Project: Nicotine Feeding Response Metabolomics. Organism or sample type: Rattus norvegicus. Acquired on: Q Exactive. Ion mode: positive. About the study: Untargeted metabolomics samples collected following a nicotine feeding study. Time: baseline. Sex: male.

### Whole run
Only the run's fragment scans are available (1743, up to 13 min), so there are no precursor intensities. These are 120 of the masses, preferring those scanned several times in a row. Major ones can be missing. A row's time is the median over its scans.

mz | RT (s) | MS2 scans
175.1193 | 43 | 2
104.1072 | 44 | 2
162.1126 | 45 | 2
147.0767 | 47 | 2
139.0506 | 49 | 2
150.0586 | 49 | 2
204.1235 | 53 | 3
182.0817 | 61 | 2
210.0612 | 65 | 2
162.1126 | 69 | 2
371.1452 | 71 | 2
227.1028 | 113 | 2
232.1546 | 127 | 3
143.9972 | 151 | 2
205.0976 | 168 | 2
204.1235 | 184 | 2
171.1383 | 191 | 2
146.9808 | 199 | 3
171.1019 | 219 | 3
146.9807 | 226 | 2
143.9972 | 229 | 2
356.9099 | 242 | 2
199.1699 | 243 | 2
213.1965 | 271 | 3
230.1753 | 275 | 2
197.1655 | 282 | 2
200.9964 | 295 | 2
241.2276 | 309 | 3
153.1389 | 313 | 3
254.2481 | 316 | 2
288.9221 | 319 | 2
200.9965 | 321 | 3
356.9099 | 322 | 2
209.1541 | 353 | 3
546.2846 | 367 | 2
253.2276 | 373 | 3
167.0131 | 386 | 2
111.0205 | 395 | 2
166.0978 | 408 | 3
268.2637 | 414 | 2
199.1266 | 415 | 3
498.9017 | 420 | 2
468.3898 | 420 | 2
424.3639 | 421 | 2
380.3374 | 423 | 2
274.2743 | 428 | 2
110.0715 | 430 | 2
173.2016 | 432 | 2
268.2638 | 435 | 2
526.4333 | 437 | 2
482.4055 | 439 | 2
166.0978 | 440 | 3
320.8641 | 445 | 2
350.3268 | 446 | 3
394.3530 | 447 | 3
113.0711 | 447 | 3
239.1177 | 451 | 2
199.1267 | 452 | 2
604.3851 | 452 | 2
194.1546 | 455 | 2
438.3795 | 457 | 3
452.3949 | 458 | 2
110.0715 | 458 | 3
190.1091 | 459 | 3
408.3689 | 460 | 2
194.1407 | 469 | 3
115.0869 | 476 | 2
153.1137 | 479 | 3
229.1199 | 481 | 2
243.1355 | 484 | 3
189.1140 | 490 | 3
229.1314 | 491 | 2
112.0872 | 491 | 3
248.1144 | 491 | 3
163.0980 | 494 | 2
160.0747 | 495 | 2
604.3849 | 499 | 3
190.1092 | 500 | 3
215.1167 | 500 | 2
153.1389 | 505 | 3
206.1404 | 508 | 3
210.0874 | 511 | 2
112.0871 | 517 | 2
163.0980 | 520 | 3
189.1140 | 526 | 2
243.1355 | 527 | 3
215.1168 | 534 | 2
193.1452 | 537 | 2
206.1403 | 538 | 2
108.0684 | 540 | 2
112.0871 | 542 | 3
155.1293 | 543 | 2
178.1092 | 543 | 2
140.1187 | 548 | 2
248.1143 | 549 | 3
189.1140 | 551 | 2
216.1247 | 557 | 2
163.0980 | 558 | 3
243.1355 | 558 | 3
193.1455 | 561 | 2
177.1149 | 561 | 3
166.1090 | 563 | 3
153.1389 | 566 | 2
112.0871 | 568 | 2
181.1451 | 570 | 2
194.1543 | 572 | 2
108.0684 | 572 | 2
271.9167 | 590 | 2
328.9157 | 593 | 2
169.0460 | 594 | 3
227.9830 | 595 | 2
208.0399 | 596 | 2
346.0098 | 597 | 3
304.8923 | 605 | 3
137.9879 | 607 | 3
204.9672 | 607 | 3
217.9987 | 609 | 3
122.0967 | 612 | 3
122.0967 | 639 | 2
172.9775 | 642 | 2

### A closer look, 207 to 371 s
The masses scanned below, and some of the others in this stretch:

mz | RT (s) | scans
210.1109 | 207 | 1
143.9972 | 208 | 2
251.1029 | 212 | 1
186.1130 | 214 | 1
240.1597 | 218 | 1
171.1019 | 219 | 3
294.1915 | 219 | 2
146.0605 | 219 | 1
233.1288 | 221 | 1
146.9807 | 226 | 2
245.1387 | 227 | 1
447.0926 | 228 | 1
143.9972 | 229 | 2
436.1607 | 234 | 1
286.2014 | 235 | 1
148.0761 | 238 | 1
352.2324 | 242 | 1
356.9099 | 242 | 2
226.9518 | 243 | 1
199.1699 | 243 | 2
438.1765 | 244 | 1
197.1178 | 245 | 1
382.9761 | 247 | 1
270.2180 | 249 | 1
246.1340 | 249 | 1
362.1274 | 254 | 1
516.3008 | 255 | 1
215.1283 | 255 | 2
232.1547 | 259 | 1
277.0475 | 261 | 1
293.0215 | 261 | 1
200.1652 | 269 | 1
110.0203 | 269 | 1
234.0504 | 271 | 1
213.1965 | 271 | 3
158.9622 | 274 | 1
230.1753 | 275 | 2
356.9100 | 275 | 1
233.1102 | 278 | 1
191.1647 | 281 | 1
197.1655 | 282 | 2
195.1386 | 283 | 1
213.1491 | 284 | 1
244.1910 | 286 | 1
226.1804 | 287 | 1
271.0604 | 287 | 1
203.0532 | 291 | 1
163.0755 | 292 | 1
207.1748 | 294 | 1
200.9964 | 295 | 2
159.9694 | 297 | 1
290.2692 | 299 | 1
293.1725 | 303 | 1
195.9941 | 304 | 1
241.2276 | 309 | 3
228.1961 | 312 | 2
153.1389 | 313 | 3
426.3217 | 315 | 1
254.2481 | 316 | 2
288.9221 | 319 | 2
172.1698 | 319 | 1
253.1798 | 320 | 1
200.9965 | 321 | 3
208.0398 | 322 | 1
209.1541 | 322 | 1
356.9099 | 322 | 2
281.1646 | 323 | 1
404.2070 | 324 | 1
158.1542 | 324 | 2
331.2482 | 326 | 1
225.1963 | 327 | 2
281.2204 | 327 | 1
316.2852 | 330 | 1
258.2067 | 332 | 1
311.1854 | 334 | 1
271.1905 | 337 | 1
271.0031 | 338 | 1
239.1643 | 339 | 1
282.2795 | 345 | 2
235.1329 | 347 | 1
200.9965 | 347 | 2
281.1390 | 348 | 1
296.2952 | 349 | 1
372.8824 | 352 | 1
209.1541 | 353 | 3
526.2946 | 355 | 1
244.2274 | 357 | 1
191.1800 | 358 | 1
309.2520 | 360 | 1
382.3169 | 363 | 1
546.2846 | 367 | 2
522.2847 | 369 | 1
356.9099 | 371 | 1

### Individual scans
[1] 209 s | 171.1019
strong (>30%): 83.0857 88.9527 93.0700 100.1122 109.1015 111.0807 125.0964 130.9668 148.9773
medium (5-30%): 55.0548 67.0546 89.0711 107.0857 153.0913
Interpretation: C9H15O3+; most likely C9H14O3 as [M+H]+. No structure assigned.
Fragment ions:
  m/z 55.0548 C4H7+
  m/z 67.0546 C5H7+
  m/z 83.0857 C6H11+ loss of C3H4O3
  m/z 93.0700 C7H9+ loss of C2H6O3
  m/z 107.0857 C8H11+ loss of CH2O2 + H2O
  m/z 109.1015 C8H13+ loss of CH2O3
  m/z 111.0807 C7H11O+ loss of C2H4O2
  m/z 125.0964 C8H13O+ loss of CH2O2
  m/z 153.0913 C9H13O2+ loss of H2O

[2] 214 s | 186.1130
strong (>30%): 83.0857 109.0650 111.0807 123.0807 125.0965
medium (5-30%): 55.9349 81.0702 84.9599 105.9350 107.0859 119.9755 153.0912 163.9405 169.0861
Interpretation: Ion formula probably C9H16NO3+.
Fragment ions:
  m/z 81.0702 C6H9+
  m/z 83.0857 C6H11+
  m/z 107.0859 C8H11+ loss of CH5NO3
  m/z 109.0650 C7H9O+ loss of C2H7NO2
  m/z 111.0807 C7H11O+ loss of C2H5NO2
  m/z 123.0807 C8H11O+ loss of CH5NO2
  m/z 125.0965 C8H13O+ loss of CH3NO2
  m/z 169.0861 C9H13O3+ loss of NH3

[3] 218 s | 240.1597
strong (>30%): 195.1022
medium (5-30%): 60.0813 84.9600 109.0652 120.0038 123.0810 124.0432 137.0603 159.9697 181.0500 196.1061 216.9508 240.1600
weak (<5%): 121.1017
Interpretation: Ion formula probably C13H22NO3+.
Fragment ions:
  m/z 60.0813 C3H10N+
  m/z 109.0652 C7H9O+
  m/z 121.1017 C9H13+
  m/z 123.0810 C8H11O+
  m/z 137.0603 C8H9O2+
  m/z 195.1022 C11H15O3+ loss of C2H7N
  m/z 240.1600 C13H22NO3+ (precursor)

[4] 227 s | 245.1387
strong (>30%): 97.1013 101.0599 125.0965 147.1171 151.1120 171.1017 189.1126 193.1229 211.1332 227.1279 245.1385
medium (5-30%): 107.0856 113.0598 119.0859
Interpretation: Ion formula probably C12H21O5+.
Fragment ions:
  m/z 97.1013 C7H13+
  m/z 101.0599 C5H9O2+
  m/z 107.0856 C8H11+
  m/z 113.0598 C6H9O2+
  m/z 119.0859 C9H11+
  m/z 125.0965 C8H13O+
  m/z 147.1171 C11H15+
  m/z 151.1120 C10H15O+ loss of C2H6O4
  m/z 171.1017 C9H15O3+ loss of C3H6O2
  m/z 189.1126 C9H17O4+ loss of C3H4O
  m/z 227.1279 C12H19O4+ loss of H2O
  m/z 245.1385 C12H21O5+ (precursor)

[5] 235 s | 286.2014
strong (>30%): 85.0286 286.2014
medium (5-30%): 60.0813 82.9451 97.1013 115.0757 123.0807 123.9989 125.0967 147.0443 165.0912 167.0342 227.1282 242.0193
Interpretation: CAR 8:1, C15H27NO4, [M+H]+; acylcarnitine by its class-specific fragments.
Fragment ions:
  m/z 60.0813 C3H10N+
  m/z 85.0286 C4H5O2+
  m/z 97.1013 C7H13+
  m/z 115.0757 C6H11O2+
  m/z 123.0807 C8H11O+
  m/z 125.0967 C8H13O+
  m/z 147.0443 C9H7O2+
  m/z 227.1282 C12H19O4+ loss of C3H9N
  m/z 286.2014 C15H28NO4+ (precursor)

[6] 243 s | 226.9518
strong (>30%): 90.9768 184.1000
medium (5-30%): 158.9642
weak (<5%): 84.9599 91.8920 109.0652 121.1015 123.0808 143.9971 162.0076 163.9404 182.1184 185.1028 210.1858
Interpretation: Reads as salt cluster ion. A better scan would help confirm this.

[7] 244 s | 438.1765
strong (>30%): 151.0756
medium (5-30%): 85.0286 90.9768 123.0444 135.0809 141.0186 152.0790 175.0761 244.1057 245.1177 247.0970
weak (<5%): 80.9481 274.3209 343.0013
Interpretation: C21H28NO9+; most likely C21H24O9 as [M+NH4]+. No structure assigned.
Fragment ions:
  m/z 85.0286 C4H5O2+
  m/z 123.0444 C7H7O2+
  m/z 135.0809 C9H11O+
  m/z 141.0186 C6H5O4+
  m/z 151.0756 C9H11O2+
  m/z 175.0761 C11H11O2+
  m/z 245.1177 C15H17O3+
  m/z 247.0970 C14H15O4+

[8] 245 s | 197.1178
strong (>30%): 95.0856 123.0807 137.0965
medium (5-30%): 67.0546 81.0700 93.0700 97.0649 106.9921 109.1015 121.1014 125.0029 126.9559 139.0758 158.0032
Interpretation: Composition C11H17O3+; not identified further.
Fragment ions:
  m/z 67.0546 C5H7+
  m/z 81.0700 C6H9+
  m/z 93.0700 C7H9+
  m/z 95.0856 C7H11+
  m/z 97.0649 C6H9O+
  m/z 109.1015 C8H13+ loss of C3H4O3
  m/z 121.1014 C9H13+ loss of C2H4O3
  m/z 123.0807 C8H11O+ loss of C3H6O2
  m/z 137.0965 C9H13O+ loss of C2H4O2
  m/z 139.0758 C8H11O2+ loss of C3H6O

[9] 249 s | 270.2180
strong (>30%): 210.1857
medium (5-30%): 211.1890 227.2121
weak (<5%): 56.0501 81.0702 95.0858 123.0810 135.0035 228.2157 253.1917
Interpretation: C14H28N3O2+; most likely C14H27N3O2 as [M+H]+. No structure assigned.
Fragment ions:
  m/z 81.0702 C6H9+
  m/z 95.0858 C7H11+
  m/z 210.1857 C13H24NO+ loss of CH4N2O
  m/z 227.2121 C13H27N2O+ loss of HNCO

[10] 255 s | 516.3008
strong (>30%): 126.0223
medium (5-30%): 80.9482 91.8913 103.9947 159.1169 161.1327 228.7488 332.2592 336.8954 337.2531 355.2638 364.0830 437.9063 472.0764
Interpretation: [M+H]+ of C26H45NO7S; probably taurohyocholic acid, CC(CCC(=O)NCCS(=O)(=O)O)C1CCC2C3C(O)C(O)C4CC(O)CCC4(C)C3CCC12C or a near isomer.
Ranked candidates for C26H45NO7S [M+H]+:
  taurohyocholic acid, CC(CCC(=O)NCCS(=O)(=O)O)C1CCC2C3C(O)C(O)C4CC(O)CCC4(C)C3CCC12C: 10%
  CC(CCC(=O)NCCS(=O)(=O)O)C1CCC2C3(O)CCC4CC(O)CCC4(C)C3CC(O)C12C: 6%
  not listed: 84%
Fragment ions:
  m/z 126.0223 C2H8NO3S+
  m/z 159.1169 C12H15+
  m/z 161.1327 C12H17+
  m/z 332.2592 C21H34NO2+
  m/z 337.2531 C24H33O+
  m/z 355.2638 C24H35O2+

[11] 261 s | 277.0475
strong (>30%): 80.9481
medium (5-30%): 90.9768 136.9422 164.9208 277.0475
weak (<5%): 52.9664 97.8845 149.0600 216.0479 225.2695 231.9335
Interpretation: Reads as inorganic or metal-containing ion.

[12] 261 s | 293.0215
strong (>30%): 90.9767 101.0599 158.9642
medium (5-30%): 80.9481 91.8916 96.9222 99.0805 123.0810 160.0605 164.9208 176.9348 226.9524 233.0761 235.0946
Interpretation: Ion formula probably C15H10KO4+. This ion alone may not settle the call. Much of the strong signal is not assigned to this ion.

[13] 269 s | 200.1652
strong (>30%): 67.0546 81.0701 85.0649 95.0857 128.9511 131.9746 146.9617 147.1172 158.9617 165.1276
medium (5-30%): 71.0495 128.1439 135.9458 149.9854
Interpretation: Composition C11H22NO2+; not identified further.
Fragment ions:
  m/z 67.0546 C5H7+
  m/z 71.0495 C4H7O+
  m/z 81.0701 C6H9+
  m/z 85.0649 C5H9O+
  m/z 95.0857 C7H11+
  m/z 147.1172 C11H15+ loss of 2 H2O + NH3
  m/z 165.1276 C11H17O+ loss of H2O + NH3

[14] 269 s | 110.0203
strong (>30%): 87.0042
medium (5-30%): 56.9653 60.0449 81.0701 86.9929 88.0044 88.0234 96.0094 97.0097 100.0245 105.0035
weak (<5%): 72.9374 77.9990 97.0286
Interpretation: Reads as inorganic or metal-containing ion.

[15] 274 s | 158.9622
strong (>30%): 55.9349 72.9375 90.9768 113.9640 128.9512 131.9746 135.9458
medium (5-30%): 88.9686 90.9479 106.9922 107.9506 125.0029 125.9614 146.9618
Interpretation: Reads as salt cluster ion.

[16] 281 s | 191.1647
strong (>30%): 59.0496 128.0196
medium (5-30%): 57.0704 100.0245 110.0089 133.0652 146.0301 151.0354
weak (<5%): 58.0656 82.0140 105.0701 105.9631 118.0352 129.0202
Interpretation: C10H23O3+; most likely C10H22O3 as [M+H]+. No structure assigned. Class: Organooxygen compounds.
Ranked candidates for C10H22O3 [M+H]+:
  1-(1-butoxypropan-2-yloxy)propan-2-ol, CCCCOCC(C)OCC(C)O: 27%
  2-(2-butoxypropoxy)propan-1-ol, CCCCOC(C)COC(C)CO: 5%
  3-(3-butoxypropoxy)propan-1-ol, CCCCOCCCOCCCO (in silico): 3%
  1-(2-butoxypropoxy)propan-2-ol, CCCCOC(C)COCC(C)O: 3%
  not listed: 62%
Fragment ions:
  m/z 57.0704 C4H9+
  m/z 59.0496 C3H7O+

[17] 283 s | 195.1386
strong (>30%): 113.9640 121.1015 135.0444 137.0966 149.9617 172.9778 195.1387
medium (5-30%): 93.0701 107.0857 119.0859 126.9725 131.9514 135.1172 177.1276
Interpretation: Composition C12H19O2+; not identified further.
Fragment ions:
  m/z 93.0701 C7H9+
  m/z 107.0857 C8H11+ loss of C4H8O2
  m/z 119.0859 C9H11+ loss of C3H8O2
  m/z 121.1015 C9H13+ loss of C3H6O2
  m/z 135.1172 C10H15+ loss of C2H4O2
  m/z 137.0966 C9H13O+ loss of C3H6O
  m/z 177.1276 C12H17O+ loss of H2O
  m/z 195.1387 C12H19O2+ (precursor)

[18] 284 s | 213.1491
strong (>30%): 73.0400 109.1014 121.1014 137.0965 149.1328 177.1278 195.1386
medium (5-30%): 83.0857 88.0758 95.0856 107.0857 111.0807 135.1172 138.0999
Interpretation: C12H21O3+; most likely C12H20O3 as [M+H]+. No structure assigned.
Fragment ions:
  m/z 83.0857 C6H11+
  m/z 95.0856 C7H11+
  m/z 107.0857 C8H11+
  m/z 109.1014 C8H13+
  m/z 111.0807 C7H11O+
  m/z 121.1014 C9H13+ loss of C3H8O3
  m/z 135.1172 C10H15+ loss of C2H6O3
  m/z 137.0965 C9H13O+ loss of C3H8O2
  m/z 149.1328 C11H17+ loss of CH2O2 + H2O
  m/z 177.1278 C12H17O+ loss of 2 H2O
  m/z 195.1386 C12H19O2+ loss of H2O

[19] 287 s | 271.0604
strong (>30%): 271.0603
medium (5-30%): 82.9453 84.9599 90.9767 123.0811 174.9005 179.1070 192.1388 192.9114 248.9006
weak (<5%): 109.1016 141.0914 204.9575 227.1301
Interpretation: Formula: undetermined. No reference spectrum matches.

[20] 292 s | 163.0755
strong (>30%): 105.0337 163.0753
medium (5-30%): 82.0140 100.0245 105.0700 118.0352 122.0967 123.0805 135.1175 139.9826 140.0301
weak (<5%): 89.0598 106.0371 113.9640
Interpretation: Composition C10H11O2+; not identified further.
Ranked candidates for C10H10O2 [M+H]+:
  Benzoylacetone, CC(=O)CC(=O)c1ccccc1: 41%
  Allyl benzoate, C=CCOC(=O)c1ccccc1: 10%
  not listed: 49%
Fragment ions:
  m/z 105.0337 C7H5O+ loss of C3H6O
  m/z 105.0700 C8H9+ loss of C2H2O2
  m/z 163.0753 C10H11O2+ (precursor)

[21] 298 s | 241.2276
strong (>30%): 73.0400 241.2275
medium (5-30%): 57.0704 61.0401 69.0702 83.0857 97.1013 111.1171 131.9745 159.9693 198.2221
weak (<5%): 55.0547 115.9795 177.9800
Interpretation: C14H29N2O+; most likely C14H28N2O as [M+H]+. No structure assigned.
Ranked candidates for C14H28N2O [M+H]+:
  4-undecylimidazolidin-2-one, CCCCCCCCCCCC1CNC(=O)N1: 8%
  5,5-dipentyl-1,3-diazinan-2-one, CCCCCC1(CCCCC)CNC(=O)NC1: 7%
  4,5,6-tri(propan-2-yl)-1,3-diazepan-2-one, CC(C)C1CNC(=O)NC(C(C)C)C1C(C)C: 4%
  CCCCCC1(CCCCC)CCNC(=O)N1 (in silico): 3%
  not listed: 78%
Fragment ions:
  m/z 55.0547 C4H7+
  m/z 57.0704 C4H9+
  m/z 69.0702 C5H9+
  m/z 73.0400 C2H5N2O+
  m/z 83.0857 C6H11+
  m/z 97.1013 C7H13+
  m/z 111.1171 C8H15+
  m/z 198.2221 C13H28N+ loss of HNCO
  m/z 241.2275 C14H29N2O+ (precursor)

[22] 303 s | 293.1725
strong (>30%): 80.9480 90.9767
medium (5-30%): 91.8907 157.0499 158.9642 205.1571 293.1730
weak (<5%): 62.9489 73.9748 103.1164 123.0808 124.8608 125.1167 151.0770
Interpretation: Reads as inorganic or metal-containing ion.

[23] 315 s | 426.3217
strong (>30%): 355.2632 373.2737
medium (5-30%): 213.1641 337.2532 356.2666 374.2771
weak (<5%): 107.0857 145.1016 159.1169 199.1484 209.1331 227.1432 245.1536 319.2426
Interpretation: [M+NH4]+ of cholic acid (C24H40O5); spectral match. CC(CCC(=O)O)C1CCC2C3C(O)CC4CC(O)CCC4(C)C3CC(O)C12C.
Fragment ions:
  m/z 107.0857 C8H11+
  m/z 145.1016 C11H13+
  m/z 159.1169 C12H15+
  m/z 199.1484 C15H19+
  m/z 209.1331 C16H17+
  m/z 213.1641 C16H21+
  m/z 227.1432 C16H19O+
  m/z 337.2532 C24H33O+
  m/z 355.2632 C24H35O2+
  m/z 373.2737 C24H37O3+ loss of 2 H2O + NH3

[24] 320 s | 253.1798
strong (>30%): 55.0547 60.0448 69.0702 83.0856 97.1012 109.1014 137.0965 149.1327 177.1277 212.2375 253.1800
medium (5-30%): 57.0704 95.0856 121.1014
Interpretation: Composition C15H25O3+; not identified further.
Fragment ions:
  m/z 55.0547 C4H7+
  m/z 57.0704 C4H9+
  m/z 69.0702 C5H9+
  m/z 83.0856 C6H11+
  m/z 95.0856 C7H11+
  m/z 97.1012 C7H13+
  m/z 109.1014 C8H13+
  m/z 121.1014 C9H13+
  m/z 137.0965 C9H13O+
  m/z 149.1327 C11H17+
  m/z 177.1277 C12H17O+ loss of C3H8O2
  m/z 253.1800 C15H25O3+ (precursor)

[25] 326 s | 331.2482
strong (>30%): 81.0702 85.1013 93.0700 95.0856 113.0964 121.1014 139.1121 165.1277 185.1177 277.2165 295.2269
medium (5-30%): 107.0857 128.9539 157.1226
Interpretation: C18H35O5+; most likely C18H34O5 as [M+H]+. No structure assigned.
Fragment ions:
  m/z 81.0702 C6H9+
  m/z 85.1013 C6H13+
  m/z 93.0700 C7H9+
  m/z 95.0856 C7H11+
  m/z 107.0857 C8H11+
  m/z 113.0964 C7H13O+
  m/z 121.1014 C9H13+
  m/z 139.1121 C9H15O+
  m/z 157.1226 C9H17O2+
  m/z 165.1277 C11H17O+
  m/z 185.1177 C10H17O3+
  m/z 277.2165 C18H29O2+ loss of 3 H2O
  m/z 295.2269 C18H31O3+ loss of 2 H2O

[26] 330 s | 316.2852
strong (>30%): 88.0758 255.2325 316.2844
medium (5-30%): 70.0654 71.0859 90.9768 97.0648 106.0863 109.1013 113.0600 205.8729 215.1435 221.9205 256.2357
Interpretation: [M+H]+ of C18H37NO3; a weak lead is N,N-bis(2-hydroxyethyl)tetradecanamide, CCCCCCCCCCCCCC(=O)N(CCO)CCO or something close to it. Class: Fatty Acyls.
Fragment ions:
  m/z 70.0654 C4H8N+
  m/z 71.0859 C5H11+
  m/z 88.0758 C4H10NO+
  m/z 97.0648 C6H9O+
  m/z 106.0863 C4H12NO2+
  m/z 109.1013 C8H13+
  m/z 113.0600 C6H9O2+
  m/z 255.2325 C16H31O2+ loss of C2H7NO
  m/z 316.2844 C18H38NO3+ (precursor)

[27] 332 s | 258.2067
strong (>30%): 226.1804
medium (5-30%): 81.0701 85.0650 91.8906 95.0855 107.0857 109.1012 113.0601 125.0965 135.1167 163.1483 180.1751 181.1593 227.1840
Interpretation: C14H28NO3+; most likely C14H27NO3 as [M+H]+. No structure assigned. Class: Fatty Acyls.
Ranked candidates for C14H27NO3 [M+H]+:
  COC(=O)CCCCCCCCCCCC(N)=O (in silico): 9%
  14-amino-14-oxotetradecanoic acid, NC(=O)CCCCCCCCCCCCC(=O)O (in silico): 3%
  not listed: 88%
Fragment ions:
  m/z 81.0701 C6H9+
  m/z 85.0650 C5H9O+
  m/z 95.0855 C7H11+
  m/z 107.0857 C8H11+
  m/z 109.1012 C8H13+
  m/z 113.0601 C6H9O2+
  m/z 125.0965 C8H13O+
  m/z 135.1167 C10H15+
  m/z 163.1483 C12H19+
  m/z 180.1751 C12H22N+ loss of C2H6O3
  m/z 181.1593 C12H21O+ loss of C2H7NO2
  m/z 226.1804 C13H24NO2+ loss of CH4O

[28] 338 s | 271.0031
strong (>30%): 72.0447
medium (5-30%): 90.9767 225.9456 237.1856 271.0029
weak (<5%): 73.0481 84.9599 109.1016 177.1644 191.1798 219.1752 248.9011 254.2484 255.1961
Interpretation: C10H11N2OS3+; most likely C10H10N2OS3 as [M+H]+. No structure assigned. Class: Benzothiazoles.
Ranked candidates for C10H10N2OS3 [M+H]+:
  CN(C)C(=O)SSc1nc2ccccc2s1 (in silico): 20%
  not listed: 80%
Fragment ions:
  m/z 72.0447 C3H6NO+
  m/z 271.0029 C10H11N2OS3+ (precursor)

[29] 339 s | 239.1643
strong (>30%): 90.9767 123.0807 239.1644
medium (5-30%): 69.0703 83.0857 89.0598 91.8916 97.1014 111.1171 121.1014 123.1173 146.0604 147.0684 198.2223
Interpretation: Composition C14H23O3+; not identified further.
Ranked candidates for C14H22O3 [M+H]+:
  geranyl acetoacetate, CC(=O)CC(=O)OCC=C(C)CCC=C(C)C: 10%
  not listed: 90%
Fragment ions:
  m/z 69.0703 C5H9+
  m/z 83.0857 C6H11+
  m/z 97.1014 C7H13+
  m/z 111.1171 C8H15+
  m/z 121.1014 C9H13+
  m/z 123.0807 C8H11O+
  m/z 123.1173 C9H15+
  m/z 239.1644 C14H23O3+ (precursor)

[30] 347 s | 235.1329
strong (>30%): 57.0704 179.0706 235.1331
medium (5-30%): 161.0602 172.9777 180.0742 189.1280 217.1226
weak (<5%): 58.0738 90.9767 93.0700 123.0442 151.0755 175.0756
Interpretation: Composition C14H19O3+; not identified further.
Fragment ions:
  m/z 57.0704 C4H9+
  m/z 93.0700 C7H9+
  m/z 151.0755 C9H11O2+ loss of C5H8O
  m/z 161.0602 C10H9O2+ loss of C4H10O
  m/z 179.0706 C10H11O3+ loss of C4H8
  m/z 189.1280 C13H17O+ loss of CH2O2
  m/z 217.1226 C14H17O2+ loss of H2O
  m/z 235.1331 C14H19O3+ (precursor)

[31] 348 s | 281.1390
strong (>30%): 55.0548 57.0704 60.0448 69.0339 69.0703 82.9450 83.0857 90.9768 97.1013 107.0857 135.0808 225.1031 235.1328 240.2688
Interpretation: Composition C15H21O5+; not identified further. A better scan would help confirm this.
Fragment ions:
  m/z 55.0548 C4H7+
  m/z 57.0704 C4H9+
  m/z 69.0339 C4H5O+
  m/z 69.0703 C5H9+
  m/z 83.0857 C6H11+
  m/z 97.1013 C7H13+
  m/z 107.0857 C8H11+
  m/z 135.0808 C9H11O+
  m/z 235.1328 C14H19O3+ loss of CH2O2

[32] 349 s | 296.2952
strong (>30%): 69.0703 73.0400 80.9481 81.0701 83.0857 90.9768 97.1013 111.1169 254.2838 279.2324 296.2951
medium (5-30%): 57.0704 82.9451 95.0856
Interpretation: Composition C19H38NO+; not identified further.
Fragment ions:
  m/z 57.0704 C4H9+
  m/z 69.0703 C5H9+
  m/z 81.0701 C6H9+
  m/z 83.0857 C6H11+
  m/z 95.0856 C7H11+
  m/z 97.1013 C7H13+
  m/z 111.1169 C8H15+
  m/z 254.2838 C17H36N+ loss of C2H2O
  m/z 296.2951 C19H38NO+ (precursor)

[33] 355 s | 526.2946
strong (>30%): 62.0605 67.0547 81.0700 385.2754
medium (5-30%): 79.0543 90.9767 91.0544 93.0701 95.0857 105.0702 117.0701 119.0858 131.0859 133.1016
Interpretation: Lipid: LPE 22:6 (C27H44NO7P, [M+H]+).
Fragment ions:
  m/z 62.0605 C2H8NO+
  m/z 67.0547 C5H7+
  m/z 79.0543 C6H7+
  m/z 81.0700 C6H9+
  m/z 91.0544 C7H7+
  m/z 93.0701 C7H9+
  m/z 95.0857 C7H11+
  m/z 105.0702 C8H9+
  m/z 117.0701 C9H9+
  m/z 119.0858 C9H11+
  m/z 131.0859 C10H11+
  m/z 133.1016 C10H13+
  m/z 385.2754 C25H37O3+

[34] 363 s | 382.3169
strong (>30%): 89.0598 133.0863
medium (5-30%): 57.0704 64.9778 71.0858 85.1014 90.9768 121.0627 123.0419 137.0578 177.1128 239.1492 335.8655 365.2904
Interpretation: C19H44NO6+; most likely C19H40O6 as [M+NH4]+. No structure assigned. Class: Organooxygen compounds.
Ranked candidates for C19H40O6 [M+NH4]+:
  3,6,9,12,15-Pentaoxatetracosan-1-ol, CCCCCCCCCOCCOCCOCCOCCOCCO: 41%
  CCC(C)CCCCCOCCOCCOCCOCCOCCO: 12%
  CC(C)CCCCCCOCCOCCOCCOCCOCCO: 6%
  CCCC(C)CCCCOCCOCCOCCOCCOCCO: 4%
  CCCCCC(C)CCOCCOCCOCCOCCOCCO: 3%
  not listed: 34%
Fragment ions:
  m/z 57.0704 C4H9+
  m/z 71.0858 C5H11+
  m/z 85.1014 C6H13+
  m/z 89.0598 C4H9O2+
  m/z 133.0863 C6H13O3+
  m/z 177.1128 C8H17O4+
  m/z 239.1492 C10H23O6+
  m/z 365.2904 C19H41O6+ loss of NH3

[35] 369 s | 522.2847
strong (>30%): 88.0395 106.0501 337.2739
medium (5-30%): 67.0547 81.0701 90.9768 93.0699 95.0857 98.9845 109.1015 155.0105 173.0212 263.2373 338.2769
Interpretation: A weak lead: LPS 18:2, C24H44NO9P, [M+H]+.
Fragment ions:
  m/z 67.0547 C5H7+
  m/z 81.0701 C6H9+
  m/z 88.0395 C3H6NO2+
  m/z 93.0699 C7H9+
  m/z 95.0857 C7H11+
  m/z 98.9845 H4O4P+
  m/z 106.0501 C3H8NO3+
  m/z 109.1015 C8H13+
  m/z 155.0105 C3H8O5P+
  m/z 173.0212 C3H10O6P+
  m/z 263.2373 C18H31O+
  m/z 337.2739 C21H37O3+

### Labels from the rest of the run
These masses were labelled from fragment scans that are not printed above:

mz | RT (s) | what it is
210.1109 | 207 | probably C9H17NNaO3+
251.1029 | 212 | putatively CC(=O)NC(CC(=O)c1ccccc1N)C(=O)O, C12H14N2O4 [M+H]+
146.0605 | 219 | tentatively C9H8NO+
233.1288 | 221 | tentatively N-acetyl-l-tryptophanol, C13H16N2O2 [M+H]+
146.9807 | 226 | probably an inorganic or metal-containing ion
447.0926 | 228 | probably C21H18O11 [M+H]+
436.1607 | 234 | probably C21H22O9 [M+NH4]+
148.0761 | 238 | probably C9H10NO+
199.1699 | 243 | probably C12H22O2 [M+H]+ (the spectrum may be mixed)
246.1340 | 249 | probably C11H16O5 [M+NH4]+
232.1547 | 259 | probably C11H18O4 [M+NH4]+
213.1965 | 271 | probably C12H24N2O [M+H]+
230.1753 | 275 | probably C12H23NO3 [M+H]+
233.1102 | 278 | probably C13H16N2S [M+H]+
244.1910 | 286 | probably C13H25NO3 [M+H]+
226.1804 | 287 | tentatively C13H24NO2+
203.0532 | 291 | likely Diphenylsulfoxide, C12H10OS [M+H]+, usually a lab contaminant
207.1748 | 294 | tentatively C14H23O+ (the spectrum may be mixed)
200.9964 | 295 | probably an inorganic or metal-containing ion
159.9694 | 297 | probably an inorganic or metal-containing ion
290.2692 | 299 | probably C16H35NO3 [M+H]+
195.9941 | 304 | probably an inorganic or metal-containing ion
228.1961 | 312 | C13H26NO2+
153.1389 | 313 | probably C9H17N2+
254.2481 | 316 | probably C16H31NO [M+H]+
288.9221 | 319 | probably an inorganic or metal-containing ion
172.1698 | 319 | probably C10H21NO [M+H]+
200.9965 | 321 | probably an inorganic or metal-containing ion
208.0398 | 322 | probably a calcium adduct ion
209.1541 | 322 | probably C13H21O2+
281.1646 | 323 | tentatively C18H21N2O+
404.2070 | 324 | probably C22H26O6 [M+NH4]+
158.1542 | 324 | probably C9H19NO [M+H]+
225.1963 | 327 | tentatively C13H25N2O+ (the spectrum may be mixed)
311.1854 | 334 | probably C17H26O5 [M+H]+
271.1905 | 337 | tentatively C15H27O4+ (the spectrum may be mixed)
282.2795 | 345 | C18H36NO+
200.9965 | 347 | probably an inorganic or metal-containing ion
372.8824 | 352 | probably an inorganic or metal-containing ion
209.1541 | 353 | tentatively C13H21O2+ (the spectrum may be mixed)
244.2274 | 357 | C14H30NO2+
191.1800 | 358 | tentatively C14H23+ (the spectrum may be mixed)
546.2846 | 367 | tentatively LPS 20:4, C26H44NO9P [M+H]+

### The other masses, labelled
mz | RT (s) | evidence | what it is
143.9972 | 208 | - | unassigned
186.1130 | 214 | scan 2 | tentatively C9H16NO3+
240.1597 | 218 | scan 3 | tentatively C13H22NO3+
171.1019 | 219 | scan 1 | probably C9H14O3 [M+H]+
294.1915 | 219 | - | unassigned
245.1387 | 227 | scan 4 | tentatively C12H21O5+
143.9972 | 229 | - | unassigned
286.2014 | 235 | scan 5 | CAR 8:1, C15H27NO4 [M+H]+
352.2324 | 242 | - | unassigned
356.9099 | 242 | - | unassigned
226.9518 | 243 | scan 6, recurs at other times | probably a salt cluster ion (perhaps background, or a peak's tail)
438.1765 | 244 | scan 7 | probably C21H24O9 [M+NH4]+
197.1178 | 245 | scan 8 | C11H17O3+
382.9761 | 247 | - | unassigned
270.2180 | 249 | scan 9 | probably C14H27N3O2 [M+H]+
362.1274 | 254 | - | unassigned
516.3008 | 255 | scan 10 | likely taurohyocholic acid or an isomer, C26H45NO7S [M+H]+
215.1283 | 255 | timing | probably [M+H]+ of the molecule that gives 232.1547 (C11H18O4)
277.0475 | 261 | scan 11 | probably an inorganic or metal-containing ion
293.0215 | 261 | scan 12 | tentatively C15H10KO4+ (the spectrum may be mixed)
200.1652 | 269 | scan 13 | C11H22NO2+
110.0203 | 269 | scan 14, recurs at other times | probably an inorganic or metal-containing ion (perhaps background, or a peak's tail)
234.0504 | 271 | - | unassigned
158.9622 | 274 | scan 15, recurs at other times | probably a salt cluster ion (perhaps background, or a peak's tail)
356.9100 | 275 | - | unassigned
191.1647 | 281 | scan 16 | probably C10H22O3 [M+H]+
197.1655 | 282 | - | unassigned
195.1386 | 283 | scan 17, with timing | probably [M+H-H2O]+ of the molecule that gives 213.1491 (C12H20O3)
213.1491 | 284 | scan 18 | probably C12H20O3 [M+H]+
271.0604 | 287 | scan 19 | unassigned
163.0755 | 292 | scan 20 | C10H11O2+
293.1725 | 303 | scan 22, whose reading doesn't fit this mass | unassigned
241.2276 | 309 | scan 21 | probably C14H28N2O [M+H]+
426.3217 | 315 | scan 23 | putatively cholic acid, C24H40O5 [M+NH4]+
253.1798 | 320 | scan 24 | C15H25O3+
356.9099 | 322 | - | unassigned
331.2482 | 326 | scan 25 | probably C18H34O5 [M+H]+
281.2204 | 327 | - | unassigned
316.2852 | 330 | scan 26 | tentatively N,N-bis(2-hydroxyethyl)tetradecanamide or an isomer, C18H37NO3 [M+H]+, usually a lab contaminant
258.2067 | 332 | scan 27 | probably C14H27NO3 [M+H]+
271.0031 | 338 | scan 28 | probably C10H10N2OS3 [M+H]+
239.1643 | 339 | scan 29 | C14H23O3+
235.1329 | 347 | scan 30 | C14H19O3+
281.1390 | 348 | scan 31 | probably C15H21O5+
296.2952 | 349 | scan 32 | C19H38NO+
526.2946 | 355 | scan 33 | LPE 22:6, C27H44NO7P [M+H]+
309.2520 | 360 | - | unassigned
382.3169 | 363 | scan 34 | probably C19H40O6 [M+NH4]+
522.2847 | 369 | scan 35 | tentatively LPS 18:2, C24H44NO9P [M+H]+
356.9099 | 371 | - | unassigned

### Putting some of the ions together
- At 259 s, 2 masses probably come from one molecule, C11H18O4: 232.1547 [M+NH4]+ and 215.1283 [M+H]+.
- At 284 s, 2 masses probably come from one molecule, C12H20O3: 213.1491 [M+H]+ and 195.1386 [M+H-H2O]+.